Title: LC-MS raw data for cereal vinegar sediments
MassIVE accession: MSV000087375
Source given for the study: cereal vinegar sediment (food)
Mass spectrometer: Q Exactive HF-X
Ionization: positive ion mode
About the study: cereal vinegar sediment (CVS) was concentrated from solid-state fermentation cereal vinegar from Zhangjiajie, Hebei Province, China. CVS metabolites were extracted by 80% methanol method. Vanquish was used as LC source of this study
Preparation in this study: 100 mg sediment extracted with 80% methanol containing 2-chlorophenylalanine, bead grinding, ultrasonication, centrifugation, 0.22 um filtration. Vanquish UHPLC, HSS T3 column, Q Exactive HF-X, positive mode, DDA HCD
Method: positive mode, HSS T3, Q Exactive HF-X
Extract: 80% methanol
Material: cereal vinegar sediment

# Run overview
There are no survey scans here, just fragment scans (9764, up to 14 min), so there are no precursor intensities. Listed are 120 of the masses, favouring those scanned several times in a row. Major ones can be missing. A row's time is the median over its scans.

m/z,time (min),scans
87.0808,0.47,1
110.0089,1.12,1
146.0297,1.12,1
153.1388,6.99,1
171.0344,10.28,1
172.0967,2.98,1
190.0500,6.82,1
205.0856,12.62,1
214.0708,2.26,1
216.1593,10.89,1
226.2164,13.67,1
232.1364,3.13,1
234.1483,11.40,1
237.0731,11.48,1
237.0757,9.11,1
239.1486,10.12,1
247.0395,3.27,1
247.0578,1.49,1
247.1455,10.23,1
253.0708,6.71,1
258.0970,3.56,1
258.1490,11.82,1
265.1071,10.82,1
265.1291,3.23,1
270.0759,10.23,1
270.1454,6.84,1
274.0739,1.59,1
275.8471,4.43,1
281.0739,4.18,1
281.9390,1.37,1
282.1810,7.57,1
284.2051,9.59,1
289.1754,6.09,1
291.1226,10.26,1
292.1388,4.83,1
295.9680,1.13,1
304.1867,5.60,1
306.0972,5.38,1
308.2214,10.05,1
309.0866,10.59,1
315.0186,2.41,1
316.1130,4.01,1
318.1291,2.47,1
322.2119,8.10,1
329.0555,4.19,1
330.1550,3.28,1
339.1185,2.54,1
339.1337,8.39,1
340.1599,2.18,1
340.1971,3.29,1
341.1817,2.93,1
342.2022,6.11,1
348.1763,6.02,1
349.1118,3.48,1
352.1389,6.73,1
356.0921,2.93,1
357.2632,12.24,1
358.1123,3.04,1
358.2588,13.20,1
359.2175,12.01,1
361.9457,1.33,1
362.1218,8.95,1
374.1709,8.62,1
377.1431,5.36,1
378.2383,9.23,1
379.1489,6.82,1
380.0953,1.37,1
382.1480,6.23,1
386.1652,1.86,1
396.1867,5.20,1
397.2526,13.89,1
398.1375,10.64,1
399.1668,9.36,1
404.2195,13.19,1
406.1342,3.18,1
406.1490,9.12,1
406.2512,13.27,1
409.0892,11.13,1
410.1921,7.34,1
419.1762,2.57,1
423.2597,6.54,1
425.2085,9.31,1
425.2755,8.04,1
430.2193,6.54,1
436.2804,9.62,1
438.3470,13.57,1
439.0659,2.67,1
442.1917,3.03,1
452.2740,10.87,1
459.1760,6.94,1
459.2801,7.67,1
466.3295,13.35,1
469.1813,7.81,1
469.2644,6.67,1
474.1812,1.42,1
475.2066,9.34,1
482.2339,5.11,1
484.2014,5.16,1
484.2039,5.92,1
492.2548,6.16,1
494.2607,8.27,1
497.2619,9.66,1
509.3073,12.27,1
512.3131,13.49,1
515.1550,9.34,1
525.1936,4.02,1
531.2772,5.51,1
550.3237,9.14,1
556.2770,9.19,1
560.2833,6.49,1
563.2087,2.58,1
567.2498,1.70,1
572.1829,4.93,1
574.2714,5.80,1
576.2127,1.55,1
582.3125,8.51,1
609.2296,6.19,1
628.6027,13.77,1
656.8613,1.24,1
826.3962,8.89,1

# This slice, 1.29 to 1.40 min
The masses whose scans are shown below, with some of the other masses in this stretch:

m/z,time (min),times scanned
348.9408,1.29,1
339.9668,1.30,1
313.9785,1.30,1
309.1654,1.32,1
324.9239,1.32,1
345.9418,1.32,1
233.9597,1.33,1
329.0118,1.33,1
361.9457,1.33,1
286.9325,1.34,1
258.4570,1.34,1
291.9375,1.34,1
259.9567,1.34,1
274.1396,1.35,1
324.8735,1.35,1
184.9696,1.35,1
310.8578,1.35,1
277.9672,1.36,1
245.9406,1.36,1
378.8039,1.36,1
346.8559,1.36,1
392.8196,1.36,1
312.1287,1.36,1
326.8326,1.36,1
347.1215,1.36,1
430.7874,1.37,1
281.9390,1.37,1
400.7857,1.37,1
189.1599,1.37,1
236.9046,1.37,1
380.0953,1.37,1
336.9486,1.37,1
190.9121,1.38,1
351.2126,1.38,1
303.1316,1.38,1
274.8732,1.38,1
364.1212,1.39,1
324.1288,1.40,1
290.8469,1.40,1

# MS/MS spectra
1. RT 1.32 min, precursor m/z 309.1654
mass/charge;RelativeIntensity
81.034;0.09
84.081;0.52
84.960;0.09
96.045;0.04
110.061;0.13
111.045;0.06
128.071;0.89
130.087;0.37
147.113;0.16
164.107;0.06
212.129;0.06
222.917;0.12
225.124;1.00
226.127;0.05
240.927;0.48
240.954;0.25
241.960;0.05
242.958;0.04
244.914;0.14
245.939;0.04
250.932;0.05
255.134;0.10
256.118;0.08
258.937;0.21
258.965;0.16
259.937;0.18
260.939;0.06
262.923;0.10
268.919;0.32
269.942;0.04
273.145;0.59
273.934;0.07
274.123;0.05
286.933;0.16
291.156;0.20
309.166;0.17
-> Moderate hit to fructosyl-lysine, NC(CCCCNCC(=O)C(O)C(O)C(O)CO)C(=O)O; C12H24N2O7 as [M+H]+. The formula is firmer than the structure.
Peak formulas, by exact mass: 81.034 = C5H5O+; 84.081 = C5H10N+; 96.045 = C5H6NO+; 110.061 = C6H8NO+; 111.045 = C6H7O2+; 128.071 = C6H10NO2+; 130.087 = C6H12NO2+; 147.113 = C6H15N2O2+; 164.107 = C10H14NO+; 212.129 = C11H18NO3+; 225.124 = C11H17N2O3+; 255.134 = C12H19N2O4+ loss of 3 H2O; 273.145 = C12H21N2O5+ loss of 2 H2O; 291.156 = C12H23N2O6+ loss of H2O; 309.166 = C12H25N2O7+ precursor

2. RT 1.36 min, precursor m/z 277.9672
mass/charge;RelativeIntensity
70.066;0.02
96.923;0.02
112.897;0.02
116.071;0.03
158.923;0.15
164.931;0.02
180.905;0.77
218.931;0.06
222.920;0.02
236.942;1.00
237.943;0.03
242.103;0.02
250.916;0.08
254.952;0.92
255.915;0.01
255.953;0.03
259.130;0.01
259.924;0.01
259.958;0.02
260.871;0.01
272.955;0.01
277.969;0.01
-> Reads as inorganic or metal-containing ion. (p = 0.80)

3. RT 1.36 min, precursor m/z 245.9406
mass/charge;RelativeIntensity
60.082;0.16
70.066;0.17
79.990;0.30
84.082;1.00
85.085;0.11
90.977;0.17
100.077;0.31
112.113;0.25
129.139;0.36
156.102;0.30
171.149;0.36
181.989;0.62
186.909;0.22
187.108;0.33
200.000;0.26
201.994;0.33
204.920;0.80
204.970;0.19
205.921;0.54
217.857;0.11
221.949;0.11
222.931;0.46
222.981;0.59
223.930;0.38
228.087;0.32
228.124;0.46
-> No confident match or formula.

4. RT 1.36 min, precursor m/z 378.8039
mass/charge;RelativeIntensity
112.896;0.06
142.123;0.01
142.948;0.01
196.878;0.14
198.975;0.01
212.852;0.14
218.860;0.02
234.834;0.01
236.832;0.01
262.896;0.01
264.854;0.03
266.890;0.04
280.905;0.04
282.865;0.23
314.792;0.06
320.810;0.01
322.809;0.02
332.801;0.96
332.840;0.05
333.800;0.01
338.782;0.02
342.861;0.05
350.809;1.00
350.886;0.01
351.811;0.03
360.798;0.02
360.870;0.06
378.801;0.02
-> Reads as inorganic or metal-containing ion. (p = 0.80)

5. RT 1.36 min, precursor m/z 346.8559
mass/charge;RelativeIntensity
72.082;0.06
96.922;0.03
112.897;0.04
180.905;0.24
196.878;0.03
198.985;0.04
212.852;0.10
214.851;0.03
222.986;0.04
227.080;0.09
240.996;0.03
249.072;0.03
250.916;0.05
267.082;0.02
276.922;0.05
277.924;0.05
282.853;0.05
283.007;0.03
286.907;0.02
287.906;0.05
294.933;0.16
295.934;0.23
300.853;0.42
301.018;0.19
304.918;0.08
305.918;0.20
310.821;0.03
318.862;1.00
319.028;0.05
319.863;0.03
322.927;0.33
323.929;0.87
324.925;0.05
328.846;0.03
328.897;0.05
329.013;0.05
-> Reads as inorganic or metal-containing ion. (p = 0.80)

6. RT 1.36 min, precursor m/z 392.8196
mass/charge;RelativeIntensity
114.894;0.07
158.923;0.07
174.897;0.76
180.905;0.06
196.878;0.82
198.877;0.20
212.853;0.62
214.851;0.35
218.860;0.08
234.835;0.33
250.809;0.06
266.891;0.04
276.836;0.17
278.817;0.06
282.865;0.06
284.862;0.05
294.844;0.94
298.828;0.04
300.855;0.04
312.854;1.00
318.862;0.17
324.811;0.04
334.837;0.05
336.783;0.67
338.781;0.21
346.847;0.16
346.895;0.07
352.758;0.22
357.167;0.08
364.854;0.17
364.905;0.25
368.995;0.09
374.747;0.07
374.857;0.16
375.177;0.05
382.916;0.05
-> Reads as inorganic or metal-containing ion. (p = 0.80)

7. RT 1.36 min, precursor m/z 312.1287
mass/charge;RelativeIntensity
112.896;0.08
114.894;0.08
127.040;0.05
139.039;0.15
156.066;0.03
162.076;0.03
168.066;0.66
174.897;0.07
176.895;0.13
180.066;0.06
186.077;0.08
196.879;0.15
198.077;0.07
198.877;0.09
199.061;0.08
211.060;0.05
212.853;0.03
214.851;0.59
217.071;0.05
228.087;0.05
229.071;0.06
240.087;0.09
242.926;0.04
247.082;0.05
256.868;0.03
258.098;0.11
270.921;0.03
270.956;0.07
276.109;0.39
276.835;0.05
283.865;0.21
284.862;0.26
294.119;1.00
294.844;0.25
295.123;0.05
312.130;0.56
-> C11H22NO9+; most likely C11H21NO9 as [M+H]+. No structure assigned. (p = 0.96).
Peak formulas, by exact mass: 127.040 = C6H7O3+; 139.039 = C7H7O3+; 168.066 = C8H10NO3+; 180.066 = C9H10NO3+; 186.077 = C8H12NO4+; 198.077 = C9H12NO4+; 199.061 = C9H11O5+; 211.060 = C10H11O5+; 217.071 = C9H13O6+; 228.087 = C10H14NO5+; 229.071 = C10H13O6+; 240.087 = C11H14NO5+; 247.082 = C10H15O7+; 258.098 = C11H16NO6+ loss of 3 H2O; 276.109 = C11H18NO7+ loss of 2 H2O; 294.119 = C11H20NO8+ loss of H2O; 312.130 = C11H22NO9+ precursor

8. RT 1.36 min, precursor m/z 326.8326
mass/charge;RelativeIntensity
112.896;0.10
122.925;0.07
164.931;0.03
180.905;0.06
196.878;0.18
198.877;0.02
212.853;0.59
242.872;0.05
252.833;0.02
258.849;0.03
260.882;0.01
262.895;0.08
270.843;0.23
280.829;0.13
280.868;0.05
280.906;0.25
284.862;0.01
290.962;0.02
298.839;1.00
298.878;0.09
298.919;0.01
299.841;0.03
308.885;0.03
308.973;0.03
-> Reads as inorganic or metal-containing ion. (p = 0.80)

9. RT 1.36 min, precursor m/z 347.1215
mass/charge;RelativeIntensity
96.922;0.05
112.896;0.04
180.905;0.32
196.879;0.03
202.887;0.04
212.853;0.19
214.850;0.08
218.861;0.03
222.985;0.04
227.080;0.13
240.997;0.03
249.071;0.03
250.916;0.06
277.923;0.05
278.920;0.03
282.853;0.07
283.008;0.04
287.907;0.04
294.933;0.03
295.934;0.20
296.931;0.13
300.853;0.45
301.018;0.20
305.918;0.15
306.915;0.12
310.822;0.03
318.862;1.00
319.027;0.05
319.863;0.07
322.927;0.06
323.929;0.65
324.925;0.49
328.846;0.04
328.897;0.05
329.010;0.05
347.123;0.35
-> Appears at about the same time as scan 1, and together they fit one molecule, C12H24N2O7, as [M+H]+ there and [M+K]+ here. So this ion is probably C12H24KN2O7+.

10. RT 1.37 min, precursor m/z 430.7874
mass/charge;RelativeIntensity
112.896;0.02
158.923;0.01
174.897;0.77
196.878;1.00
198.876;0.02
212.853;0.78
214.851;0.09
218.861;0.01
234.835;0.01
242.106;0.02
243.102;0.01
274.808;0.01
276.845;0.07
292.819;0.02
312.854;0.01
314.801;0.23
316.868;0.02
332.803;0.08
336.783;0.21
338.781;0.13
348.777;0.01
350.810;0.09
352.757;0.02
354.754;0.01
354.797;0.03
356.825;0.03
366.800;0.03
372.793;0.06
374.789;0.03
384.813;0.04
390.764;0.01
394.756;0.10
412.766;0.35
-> Reads as inorganic or metal-containing ion. (p = 0.80)

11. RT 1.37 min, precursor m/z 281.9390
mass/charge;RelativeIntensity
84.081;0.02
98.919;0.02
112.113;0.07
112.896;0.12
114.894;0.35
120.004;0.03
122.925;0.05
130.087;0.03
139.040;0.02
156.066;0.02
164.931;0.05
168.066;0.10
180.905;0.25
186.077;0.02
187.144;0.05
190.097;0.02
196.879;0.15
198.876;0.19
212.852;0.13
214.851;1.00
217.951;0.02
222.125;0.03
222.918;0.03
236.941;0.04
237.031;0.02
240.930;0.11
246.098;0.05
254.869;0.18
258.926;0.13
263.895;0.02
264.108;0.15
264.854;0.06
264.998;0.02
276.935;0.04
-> Reads as inorganic or metal-containing ion. (p = 0.65)

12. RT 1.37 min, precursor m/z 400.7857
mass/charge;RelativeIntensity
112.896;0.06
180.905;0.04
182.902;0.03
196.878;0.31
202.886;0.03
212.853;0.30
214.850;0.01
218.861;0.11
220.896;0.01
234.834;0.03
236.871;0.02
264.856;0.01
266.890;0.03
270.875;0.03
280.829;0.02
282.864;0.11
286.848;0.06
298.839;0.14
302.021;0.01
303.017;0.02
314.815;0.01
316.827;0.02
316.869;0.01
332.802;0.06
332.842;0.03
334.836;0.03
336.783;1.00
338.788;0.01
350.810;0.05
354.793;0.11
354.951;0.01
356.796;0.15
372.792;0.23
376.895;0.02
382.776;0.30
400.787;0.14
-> Reads as inorganic or metal-containing ion. (p = 0.80)

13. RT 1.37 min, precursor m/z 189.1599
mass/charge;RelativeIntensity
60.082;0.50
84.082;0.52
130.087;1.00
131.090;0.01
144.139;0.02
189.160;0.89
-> Composition C9H21N2O2+; not identified further. (p = 1.00).
Peak formulas, by exact mass: 60.082 = C3H10N+; 84.082 = C5H10N+; 130.087 = C6H12NO2+ loss of C3H9N; 189.160 = C9H21N2O2+ precursor

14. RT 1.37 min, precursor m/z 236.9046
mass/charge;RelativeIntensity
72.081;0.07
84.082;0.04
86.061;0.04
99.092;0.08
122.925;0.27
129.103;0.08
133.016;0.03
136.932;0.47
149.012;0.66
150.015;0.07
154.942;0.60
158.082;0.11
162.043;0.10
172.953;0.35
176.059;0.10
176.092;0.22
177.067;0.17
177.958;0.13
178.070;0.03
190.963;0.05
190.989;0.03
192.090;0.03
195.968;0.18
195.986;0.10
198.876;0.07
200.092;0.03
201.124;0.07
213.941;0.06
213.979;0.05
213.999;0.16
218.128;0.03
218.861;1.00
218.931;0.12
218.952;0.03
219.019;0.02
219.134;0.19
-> Unknown.

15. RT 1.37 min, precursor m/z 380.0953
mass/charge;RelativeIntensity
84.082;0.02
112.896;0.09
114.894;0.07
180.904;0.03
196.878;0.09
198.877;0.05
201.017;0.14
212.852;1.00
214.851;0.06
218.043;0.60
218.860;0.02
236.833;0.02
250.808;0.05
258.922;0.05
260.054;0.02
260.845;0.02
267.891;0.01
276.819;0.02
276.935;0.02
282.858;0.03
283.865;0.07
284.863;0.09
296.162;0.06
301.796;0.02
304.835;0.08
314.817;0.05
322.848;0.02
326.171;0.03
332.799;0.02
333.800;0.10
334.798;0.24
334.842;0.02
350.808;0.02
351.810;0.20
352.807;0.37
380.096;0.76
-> Best ion formula, uncertain: C12H23KNO10+. Another ion of the same compound would help confirm this. Some main peaks are unassigned, so the spectrum may be mixed.

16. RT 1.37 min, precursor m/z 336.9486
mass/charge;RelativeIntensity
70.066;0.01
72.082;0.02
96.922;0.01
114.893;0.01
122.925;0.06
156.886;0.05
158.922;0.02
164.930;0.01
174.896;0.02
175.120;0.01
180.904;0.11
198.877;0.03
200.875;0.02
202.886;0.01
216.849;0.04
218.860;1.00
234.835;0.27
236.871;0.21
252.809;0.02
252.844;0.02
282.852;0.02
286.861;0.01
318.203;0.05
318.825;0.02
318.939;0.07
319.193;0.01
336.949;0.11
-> Reads as inorganic or metal-containing ion. (p = 0.80)

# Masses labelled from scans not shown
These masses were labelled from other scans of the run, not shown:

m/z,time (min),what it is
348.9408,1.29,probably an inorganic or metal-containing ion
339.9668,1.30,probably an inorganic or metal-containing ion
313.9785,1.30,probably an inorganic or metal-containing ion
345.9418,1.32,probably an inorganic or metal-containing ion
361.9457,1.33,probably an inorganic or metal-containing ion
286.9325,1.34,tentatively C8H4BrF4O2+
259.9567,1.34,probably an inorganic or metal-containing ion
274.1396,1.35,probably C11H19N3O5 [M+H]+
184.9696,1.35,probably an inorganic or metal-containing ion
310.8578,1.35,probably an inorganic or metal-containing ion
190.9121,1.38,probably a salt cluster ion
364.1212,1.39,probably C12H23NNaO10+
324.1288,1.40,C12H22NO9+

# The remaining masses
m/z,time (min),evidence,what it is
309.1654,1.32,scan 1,"tentatively fructosyl-lysine or an isomer, C12H24N2O7 [M+H]+"
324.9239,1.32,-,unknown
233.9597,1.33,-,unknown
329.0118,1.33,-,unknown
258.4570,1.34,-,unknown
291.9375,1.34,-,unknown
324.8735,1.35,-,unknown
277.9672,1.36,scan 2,probably an inorganic or metal-containing ion
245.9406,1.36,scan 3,unknown
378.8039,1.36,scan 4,probably an inorganic or metal-containing ion
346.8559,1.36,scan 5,probably an inorganic or metal-containing ion
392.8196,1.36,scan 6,probably an inorganic or metal-containing ion
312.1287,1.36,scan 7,probably C11H21NO9 [M+H]+
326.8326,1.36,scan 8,probably an inorganic or metal-containing ion
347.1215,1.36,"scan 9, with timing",probably [M+K]+ of the molecule that gives 309.1654 (tentatively fructosyl-lysine or an isomer)
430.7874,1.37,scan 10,probably an inorganic or metal-containing ion
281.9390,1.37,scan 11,probably an inorganic or metal-containing ion
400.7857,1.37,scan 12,probably an inorganic or metal-containing ion
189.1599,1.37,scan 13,C9H21N2O2+
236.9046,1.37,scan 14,unknown
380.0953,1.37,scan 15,tentatively C12H23KNO10+ (the spectrum may be mixed)
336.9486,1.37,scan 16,probably an inorganic or metal-containing ion
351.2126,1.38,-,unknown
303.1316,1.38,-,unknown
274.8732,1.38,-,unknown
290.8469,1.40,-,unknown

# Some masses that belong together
- At 1.32 min, 2 masses probably come from one molecule, tentatively fructosyl-lysine or an isomer (C12H24N2O7): 309.1654 [M+H]+ and 347.1215 [M+K]+.